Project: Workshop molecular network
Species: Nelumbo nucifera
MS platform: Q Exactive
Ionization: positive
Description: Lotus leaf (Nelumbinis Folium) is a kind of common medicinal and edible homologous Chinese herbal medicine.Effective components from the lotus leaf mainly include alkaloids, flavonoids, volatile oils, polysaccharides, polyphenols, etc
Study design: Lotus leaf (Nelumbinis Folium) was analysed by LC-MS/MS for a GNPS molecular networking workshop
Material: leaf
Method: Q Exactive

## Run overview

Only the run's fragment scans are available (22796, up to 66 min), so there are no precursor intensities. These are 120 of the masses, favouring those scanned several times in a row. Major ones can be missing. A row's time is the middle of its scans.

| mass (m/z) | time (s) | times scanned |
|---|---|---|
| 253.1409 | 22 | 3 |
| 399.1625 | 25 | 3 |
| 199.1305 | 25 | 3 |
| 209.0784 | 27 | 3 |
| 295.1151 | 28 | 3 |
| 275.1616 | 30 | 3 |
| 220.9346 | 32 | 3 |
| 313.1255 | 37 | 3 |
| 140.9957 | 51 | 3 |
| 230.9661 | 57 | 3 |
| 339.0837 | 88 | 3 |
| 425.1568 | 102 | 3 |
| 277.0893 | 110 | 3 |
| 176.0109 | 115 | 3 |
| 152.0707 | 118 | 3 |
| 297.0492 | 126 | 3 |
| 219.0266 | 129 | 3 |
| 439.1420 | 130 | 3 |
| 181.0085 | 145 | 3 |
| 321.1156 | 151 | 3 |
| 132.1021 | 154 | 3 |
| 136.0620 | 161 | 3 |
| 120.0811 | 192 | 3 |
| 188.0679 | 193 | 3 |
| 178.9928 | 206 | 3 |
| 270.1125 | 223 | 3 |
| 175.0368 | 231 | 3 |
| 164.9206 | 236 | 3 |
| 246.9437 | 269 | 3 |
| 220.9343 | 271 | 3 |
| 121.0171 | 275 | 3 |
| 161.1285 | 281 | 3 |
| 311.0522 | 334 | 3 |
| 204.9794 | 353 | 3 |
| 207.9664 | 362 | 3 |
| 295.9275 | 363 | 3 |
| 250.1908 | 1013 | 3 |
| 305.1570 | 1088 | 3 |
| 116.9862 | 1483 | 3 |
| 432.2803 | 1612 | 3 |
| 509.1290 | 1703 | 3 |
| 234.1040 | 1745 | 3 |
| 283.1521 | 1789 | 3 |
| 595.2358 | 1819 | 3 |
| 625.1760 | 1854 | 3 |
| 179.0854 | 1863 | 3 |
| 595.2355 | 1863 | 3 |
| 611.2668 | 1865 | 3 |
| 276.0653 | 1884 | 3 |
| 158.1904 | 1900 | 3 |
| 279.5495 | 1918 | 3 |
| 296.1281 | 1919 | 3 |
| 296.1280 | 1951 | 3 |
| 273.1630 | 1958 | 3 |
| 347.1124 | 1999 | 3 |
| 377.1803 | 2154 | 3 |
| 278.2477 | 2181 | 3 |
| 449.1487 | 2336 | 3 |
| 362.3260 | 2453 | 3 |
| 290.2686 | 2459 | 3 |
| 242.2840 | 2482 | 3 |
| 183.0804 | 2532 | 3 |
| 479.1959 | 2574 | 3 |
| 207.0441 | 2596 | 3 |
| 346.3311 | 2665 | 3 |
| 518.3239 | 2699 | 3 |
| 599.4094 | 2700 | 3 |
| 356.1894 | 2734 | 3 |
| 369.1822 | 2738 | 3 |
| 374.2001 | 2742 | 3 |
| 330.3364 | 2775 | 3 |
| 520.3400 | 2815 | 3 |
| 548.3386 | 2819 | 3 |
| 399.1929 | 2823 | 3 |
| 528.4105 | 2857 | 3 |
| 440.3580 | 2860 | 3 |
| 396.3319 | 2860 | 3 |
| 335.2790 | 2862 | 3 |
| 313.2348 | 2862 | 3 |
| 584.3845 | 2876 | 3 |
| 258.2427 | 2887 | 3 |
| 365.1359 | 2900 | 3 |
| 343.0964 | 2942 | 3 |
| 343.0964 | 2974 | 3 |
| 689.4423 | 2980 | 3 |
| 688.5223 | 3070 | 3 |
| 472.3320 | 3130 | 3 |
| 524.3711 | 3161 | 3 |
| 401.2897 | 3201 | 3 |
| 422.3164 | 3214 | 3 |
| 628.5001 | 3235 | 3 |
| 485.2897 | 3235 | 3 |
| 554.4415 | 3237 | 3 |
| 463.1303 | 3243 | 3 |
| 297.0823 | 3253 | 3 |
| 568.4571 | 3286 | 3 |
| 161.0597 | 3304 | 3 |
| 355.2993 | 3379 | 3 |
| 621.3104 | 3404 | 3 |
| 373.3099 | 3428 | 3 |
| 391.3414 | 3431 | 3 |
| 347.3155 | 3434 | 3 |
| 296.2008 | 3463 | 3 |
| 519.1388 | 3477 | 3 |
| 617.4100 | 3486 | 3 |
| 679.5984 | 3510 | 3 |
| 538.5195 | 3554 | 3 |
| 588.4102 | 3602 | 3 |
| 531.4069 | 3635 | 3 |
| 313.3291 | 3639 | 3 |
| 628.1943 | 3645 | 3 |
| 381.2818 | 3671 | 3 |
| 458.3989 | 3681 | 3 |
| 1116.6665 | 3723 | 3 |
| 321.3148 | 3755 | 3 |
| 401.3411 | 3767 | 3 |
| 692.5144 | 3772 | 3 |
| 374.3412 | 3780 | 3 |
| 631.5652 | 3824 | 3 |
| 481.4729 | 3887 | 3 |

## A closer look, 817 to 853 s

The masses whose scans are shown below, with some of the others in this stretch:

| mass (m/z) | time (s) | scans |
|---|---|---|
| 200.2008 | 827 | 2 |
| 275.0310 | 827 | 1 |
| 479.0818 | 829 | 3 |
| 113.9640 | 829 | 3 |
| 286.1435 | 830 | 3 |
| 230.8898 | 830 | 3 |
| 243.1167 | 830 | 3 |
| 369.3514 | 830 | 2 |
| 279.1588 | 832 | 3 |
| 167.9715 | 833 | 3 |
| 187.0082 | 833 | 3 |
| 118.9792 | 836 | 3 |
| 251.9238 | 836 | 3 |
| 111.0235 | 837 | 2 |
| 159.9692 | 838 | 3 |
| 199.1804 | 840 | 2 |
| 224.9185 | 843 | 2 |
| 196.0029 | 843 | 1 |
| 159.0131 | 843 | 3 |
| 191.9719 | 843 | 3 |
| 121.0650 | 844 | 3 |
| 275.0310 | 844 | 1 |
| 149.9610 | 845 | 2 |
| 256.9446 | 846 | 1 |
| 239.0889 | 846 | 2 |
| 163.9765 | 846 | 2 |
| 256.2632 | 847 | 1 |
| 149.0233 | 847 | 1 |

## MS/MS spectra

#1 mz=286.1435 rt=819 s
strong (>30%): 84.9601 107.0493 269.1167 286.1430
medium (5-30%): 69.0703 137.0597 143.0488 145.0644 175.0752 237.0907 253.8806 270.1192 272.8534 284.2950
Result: The ion is C17H20NO3+. Likely class: Isoquinolines and derivatives.
Peak formulas, by exact mass:
  m/z 286.1430 C17H20NO3+ (precursor)
  m/z 269.1167 C17H17O3+ (loss of NH3)
  m/z 237.0907 C16H13O2+
  m/z 175.0752 C11H11O2+
  m/z 145.0644 C10H9O+
  m/z 143.0488 C10H7O+
  m/z 137.0597 C8H9O2+
  m/z 107.0493 C7H7O+
  m/z 69.0703 C5H9+

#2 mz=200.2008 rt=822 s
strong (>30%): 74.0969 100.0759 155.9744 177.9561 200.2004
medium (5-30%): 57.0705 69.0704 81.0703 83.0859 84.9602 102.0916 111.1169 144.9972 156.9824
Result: The ion is C12H26NO+.
Peak formulas, by exact mass:
  m/z 200.2004 C12H26NO+ (precursor)
  m/z 111.1169 C8H15+ (loss of C4H11NO)
  m/z 83.0859 C6H11+
  m/z 81.0703 C6H9+
  m/z 69.0704 C5H9+
  m/z 57.0705 C4H9+

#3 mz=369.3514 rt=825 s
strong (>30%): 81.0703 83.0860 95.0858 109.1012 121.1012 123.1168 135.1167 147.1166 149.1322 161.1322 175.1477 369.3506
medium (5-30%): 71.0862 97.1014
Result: The ion is C27H45+. Likely class: Steroids and steroid derivatives.
Peak formulas, by exact mass:
  m/z 369.3506 C27H45+ (precursor)
  m/z 175.1477 C13H19+
  m/z 161.1322 C12H17+
  m/z 149.1322 C11H17+
  m/z 147.1166 C11H15+
  m/z 135.1167 C10H15+
  m/z 123.1168 C9H15+
  m/z 121.1012 C9H13+
  m/z 109.1012 C8H13+
  m/z 97.1014 C7H13+
  m/z 95.0858 C7H11+
  m/z 83.0860 C6H11+
  m/z 81.0703 C6H9+
  m/z 71.0862 C5H11+

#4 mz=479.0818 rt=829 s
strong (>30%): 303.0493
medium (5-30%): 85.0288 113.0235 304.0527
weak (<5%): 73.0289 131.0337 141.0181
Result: [M+H]+ of C21H18O13: Quercetin-3-O-glucuronide, O=C(O)C1OC(Oc2c(-c3ccc(O)c(O)c3)oc3cc(O)cc(O)c3c2=O)C(O)C(O)C1O, or an isomer much like it. Likely class: Flavonoids.
Peak formulas, by exact mass:
  m/z 303.0493 C15H11O7+
  m/z 113.0235 C5H5O3+
  m/z 85.0288 C4H5O2+
Chance of each structure for C21H18O13 [M+H]+:
  Quercetin-3-O-glucuronide, O=C(O)C1OC(Oc2c(-c3ccc(O)c(O)c3)oc3cc(O)cc(O)c3c2=O)C(O)C(O)C1O: 0.43
  other: 0.57

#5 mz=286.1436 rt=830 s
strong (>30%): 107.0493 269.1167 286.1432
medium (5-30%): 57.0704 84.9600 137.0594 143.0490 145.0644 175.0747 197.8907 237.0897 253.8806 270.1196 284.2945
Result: The ion is C17H20NO3+. Likely class: Isoquinolines and derivatives.
Peak formulas, by exact mass:
  m/z 286.1432 C17H20NO3+ (precursor)
  m/z 269.1167 C17H17O3+ (loss of NH3)
  m/z 175.0747 C11H11O2+
  m/z 145.0644 C10H9O+
  m/z 143.0490 C10H7O+
  m/z 137.0594 C8H9O2+
  m/z 107.0493 C7H7O+
  m/z 57.0704 C4H9+

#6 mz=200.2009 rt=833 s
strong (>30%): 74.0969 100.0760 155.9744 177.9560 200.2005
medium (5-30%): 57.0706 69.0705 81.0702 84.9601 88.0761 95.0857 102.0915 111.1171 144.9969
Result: The ion is C12H26NO+.
Peak formulas, by exact mass:
  m/z 200.2005 C12H26NO+ (precursor)
  m/z 111.1171 C8H15+ (loss of C4H11NO)
  m/z 95.0857 C7H11+
  m/z 81.0702 C6H9+
  m/z 69.0705 C5H9+
  m/z 57.0706 C4H9+

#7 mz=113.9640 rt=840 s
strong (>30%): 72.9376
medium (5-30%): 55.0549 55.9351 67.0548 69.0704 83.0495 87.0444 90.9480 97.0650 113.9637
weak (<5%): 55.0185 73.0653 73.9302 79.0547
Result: Reads as iron adduct ion (FeC2H4NO+).

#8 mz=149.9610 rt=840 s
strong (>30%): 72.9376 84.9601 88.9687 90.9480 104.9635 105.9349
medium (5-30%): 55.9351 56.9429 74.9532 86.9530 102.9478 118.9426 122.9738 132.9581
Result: Likely inorganic or metal-containing ion.

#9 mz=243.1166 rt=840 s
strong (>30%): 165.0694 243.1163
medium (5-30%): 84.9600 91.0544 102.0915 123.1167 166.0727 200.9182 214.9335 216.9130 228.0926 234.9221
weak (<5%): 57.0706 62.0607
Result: Tentatively Triphenylmethanol, OC(c1ccccc1)(c1ccccc1)c1ccccc1 (C19H16O, [M+H-H2O]+).
Peak formulas, by exact mass:
  m/z 243.1163 C19H15+ (precursor)
  m/z 228.0926 C18H12+•
  m/z 165.0694 C13H9+ (loss of C6H6)
  m/z 91.0544 C7H7+
Chance of each structure:
  Triphenylmethanol, OC(c1ccccc1)(c1ccccc1)c1ccccc1 as [M+H-H2O]+: 0.56
  9-phenyl-9H-fluorene, c1ccc(C2c3ccccc3-c3ccccc32)cc1 as [M+H]+: 0.03
  other: 0.41

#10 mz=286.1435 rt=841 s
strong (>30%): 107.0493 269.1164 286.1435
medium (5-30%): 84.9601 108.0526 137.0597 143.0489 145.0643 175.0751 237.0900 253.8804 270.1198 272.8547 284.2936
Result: The ion is C17H20NO3+.

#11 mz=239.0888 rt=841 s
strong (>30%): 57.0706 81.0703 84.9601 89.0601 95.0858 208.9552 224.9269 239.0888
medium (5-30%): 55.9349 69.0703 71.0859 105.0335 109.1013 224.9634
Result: Fragments with one fitting formula: 109.1013 C8H13+, 95.0858 C7H11+, 89.0601 C4H9O2+, 81.0703 C6H9+, 71.0859 C5H11+, 69.0703 C5H9+. Commonly read as 89.0601 (polyethylene glycol unit), though other structures fit.

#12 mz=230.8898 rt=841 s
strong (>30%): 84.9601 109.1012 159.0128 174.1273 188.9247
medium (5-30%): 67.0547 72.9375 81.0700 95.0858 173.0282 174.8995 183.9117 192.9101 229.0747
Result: Unassigned.

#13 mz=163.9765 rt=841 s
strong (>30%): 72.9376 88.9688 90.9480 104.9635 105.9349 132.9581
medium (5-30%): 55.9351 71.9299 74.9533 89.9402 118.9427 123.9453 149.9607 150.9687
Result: Likely inorganic or metal-containing ion.

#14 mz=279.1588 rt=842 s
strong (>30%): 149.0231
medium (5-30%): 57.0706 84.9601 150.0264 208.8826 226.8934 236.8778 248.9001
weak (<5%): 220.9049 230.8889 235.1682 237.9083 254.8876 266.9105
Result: Likely formula C16H22O4 ([M+H]+, ion C16H23O4+). Likely class: Benzene and substituted derivatives.
Peak formulas, by exact mass:
  m/z 149.0231 C8H5O3+
  m/z 57.0706 C4H9+
Chance of each structure for C16H22O4 [M+H]+:
  Octyl hydrogen phthalate, CCCCCCCCOC(=O)c1ccccc1C(=O)O: 0.10
  Diisobutyl phthalate, CC(C)COC(=O)c1ccccc1C(=O)OCC(C)C: 0.06
  MEHP, CCCCC(CC)COC(=O)c1ccccc1C(=O)O: 0.05
  Dibutyl phthalate, CCCCOC(=O)c1ccccc1C(=O)OCCCC: 0.05
  other: 0.74

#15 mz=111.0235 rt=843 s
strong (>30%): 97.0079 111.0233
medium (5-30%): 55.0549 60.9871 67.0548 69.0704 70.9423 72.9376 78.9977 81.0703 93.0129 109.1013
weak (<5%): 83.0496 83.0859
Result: Mass differences fit H2O to 93.0129, CH4O to 78.9977.

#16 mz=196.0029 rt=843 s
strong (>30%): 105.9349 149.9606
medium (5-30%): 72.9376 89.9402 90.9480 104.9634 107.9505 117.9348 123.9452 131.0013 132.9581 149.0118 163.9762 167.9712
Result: Likely inorganic or metal-containing ion.

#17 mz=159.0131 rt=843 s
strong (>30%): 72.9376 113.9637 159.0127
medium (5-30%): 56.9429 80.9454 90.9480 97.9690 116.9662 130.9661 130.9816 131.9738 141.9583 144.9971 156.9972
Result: Likely inorganic or metal-containing ion.

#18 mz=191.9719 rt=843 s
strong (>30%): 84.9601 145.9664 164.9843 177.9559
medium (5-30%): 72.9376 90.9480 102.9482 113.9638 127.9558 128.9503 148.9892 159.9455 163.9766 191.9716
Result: Likely inorganic or metal-containing ion.

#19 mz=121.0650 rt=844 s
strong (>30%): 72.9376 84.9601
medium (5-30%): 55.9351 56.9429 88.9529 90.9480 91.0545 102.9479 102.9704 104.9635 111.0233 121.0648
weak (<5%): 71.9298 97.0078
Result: Best ion formula, uncertain: C8H9O+. This spectrum alone may not be enough to confirm it. Much of the strong signal is not assigned to this ion.

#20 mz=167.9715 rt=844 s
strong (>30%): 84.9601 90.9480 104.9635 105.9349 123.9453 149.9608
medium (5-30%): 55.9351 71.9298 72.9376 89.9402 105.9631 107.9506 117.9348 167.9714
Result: Likely inorganic or metal-containing ion.

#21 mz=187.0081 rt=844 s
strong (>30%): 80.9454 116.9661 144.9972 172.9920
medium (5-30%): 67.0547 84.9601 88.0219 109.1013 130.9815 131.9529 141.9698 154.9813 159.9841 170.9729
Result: Likely inorganic or metal-containing ion.

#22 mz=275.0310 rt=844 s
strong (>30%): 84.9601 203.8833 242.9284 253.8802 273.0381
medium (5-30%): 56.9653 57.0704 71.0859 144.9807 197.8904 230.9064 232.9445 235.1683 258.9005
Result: Likely inorganic or metal-containing ion.

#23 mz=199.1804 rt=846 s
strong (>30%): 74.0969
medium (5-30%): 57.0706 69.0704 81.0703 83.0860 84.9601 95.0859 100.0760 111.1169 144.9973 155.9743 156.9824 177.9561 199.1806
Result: Best ion formula, uncertain: C11H23N2O+.
Peak formulas, by exact mass:
  m/z 199.1806 C11H23N2O+ (precursor)
  m/z 111.1169 C8H15+ (loss of C3H8N2O)
  m/z 100.0760 C5H10NO+ (loss of C6H13N)
  m/z 95.0859 C7H11+
  m/z 83.0860 C6H11+
  m/z 81.0703 C6H9+
  m/z 74.0969 C4H12N+
  m/z 69.0704 C5H9+
  m/z 57.0706 C4H9+

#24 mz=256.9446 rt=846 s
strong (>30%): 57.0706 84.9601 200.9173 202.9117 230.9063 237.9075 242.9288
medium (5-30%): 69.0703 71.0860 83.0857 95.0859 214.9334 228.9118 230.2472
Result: Mass differences fit C2H2O to 214.9334.

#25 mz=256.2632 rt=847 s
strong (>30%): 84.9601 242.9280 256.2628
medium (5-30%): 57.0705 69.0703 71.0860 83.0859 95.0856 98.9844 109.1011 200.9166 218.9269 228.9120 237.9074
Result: Best ion formula, uncertain: C16H34NO+.

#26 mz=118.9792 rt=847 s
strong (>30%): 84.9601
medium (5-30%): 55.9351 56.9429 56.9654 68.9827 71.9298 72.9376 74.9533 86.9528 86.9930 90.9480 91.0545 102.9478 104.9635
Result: Likely inorganic or metal-containing ion.

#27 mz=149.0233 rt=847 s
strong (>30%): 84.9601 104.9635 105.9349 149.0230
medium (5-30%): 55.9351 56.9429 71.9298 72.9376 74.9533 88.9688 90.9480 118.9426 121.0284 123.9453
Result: Likely inorganic or metal-containing ion.

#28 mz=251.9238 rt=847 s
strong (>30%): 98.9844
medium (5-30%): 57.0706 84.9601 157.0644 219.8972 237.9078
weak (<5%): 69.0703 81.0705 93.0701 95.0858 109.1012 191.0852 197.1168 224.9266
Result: Likely inorganic or metal-containing ion.

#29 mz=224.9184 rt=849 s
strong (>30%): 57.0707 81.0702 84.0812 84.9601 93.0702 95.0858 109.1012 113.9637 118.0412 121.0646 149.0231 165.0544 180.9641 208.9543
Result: No confident match or formula.

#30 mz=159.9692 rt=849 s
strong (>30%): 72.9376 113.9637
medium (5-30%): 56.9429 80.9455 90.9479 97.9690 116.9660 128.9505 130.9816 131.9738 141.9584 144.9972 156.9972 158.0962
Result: Likely inorganic or metal-containing ion.

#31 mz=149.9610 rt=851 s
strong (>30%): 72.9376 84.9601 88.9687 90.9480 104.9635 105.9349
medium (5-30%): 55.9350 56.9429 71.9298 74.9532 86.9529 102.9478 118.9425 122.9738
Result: Likely inorganic or metal-containing ion.

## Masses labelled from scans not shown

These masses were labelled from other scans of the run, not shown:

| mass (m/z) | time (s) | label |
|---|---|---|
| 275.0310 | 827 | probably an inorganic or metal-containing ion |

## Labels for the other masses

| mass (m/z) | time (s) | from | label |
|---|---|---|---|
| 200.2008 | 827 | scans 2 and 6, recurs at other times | C12H26NO+ (perhaps background, or a peak's tail) |
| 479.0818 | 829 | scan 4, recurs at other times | Quercetin-3-O-glucuronide or an isomer, C21H18O13 [M+H]+ (perhaps background, or a peak's tail) |
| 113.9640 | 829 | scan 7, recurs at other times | probably an iron adduct ion (perhaps background, or a peak's tail) |
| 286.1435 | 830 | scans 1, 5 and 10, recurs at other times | C17H20NO3+ (perhaps background, or a peak's tail) |
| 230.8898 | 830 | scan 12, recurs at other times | unassigned (perhaps background, or a peak's tail) |
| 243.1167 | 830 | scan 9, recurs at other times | tentatively Triphenylmethanol, C19H16O [M+H-H2O]+ (perhaps background, or a peak's tail) |
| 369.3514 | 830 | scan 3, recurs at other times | C27H45+ (perhaps background, or a peak's tail) |
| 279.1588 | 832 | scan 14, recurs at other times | probably C16H22O4 [M+H]+ (perhaps background, or a peak's tail) |
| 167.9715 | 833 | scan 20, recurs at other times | probably an inorganic or metal-containing ion (perhaps background, or a peak's tail) |
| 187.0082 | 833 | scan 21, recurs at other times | probably an inorganic or metal-containing ion (perhaps background, or a peak's tail) |
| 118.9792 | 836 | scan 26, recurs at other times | probably an inorganic or metal-containing ion (perhaps background, or a peak's tail) |
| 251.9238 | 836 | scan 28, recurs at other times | probably an inorganic or metal-containing ion (perhaps background, or a peak's tail) |
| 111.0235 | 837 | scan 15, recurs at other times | unassigned (perhaps background, or a peak's tail) |
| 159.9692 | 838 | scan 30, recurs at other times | probably an inorganic or metal-containing ion (perhaps background, or a peak's tail) |
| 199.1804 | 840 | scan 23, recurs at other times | tentatively C11H23N2O+ (perhaps background, or a peak's tail) |
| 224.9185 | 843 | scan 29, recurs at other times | unassigned (perhaps background, or a peak's tail) |
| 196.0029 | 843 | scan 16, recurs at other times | probably an inorganic or metal-containing ion (perhaps background, or a peak's tail) |
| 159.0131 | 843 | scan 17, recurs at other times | probably an inorganic or metal-containing ion (perhaps background, or a peak's tail) |
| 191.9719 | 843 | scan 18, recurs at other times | probably an inorganic or metal-containing ion (perhaps background, or a peak's tail) |
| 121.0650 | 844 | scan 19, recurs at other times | tentatively C8H9O+ (the spectrum may be mixed) (perhaps background, or a peak's tail) |
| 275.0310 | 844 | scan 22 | probably an inorganic or metal-containing ion |
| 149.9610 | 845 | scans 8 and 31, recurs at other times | probably an inorganic or metal-containing ion (perhaps background, or a peak's tail) |
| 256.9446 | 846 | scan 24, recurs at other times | unassigned (perhaps background, or a peak's tail) |
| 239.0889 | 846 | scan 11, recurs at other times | unassigned (perhaps background, or a peak's tail) |
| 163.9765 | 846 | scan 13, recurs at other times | probably an inorganic or metal-containing ion (perhaps background, or a peak's tail) |
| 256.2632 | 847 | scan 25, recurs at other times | tentatively C16H34NO+ (perhaps background, or a peak's tail) |
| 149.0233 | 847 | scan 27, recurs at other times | probably an inorganic or metal-containing ion (perhaps background, or a peak's tail) |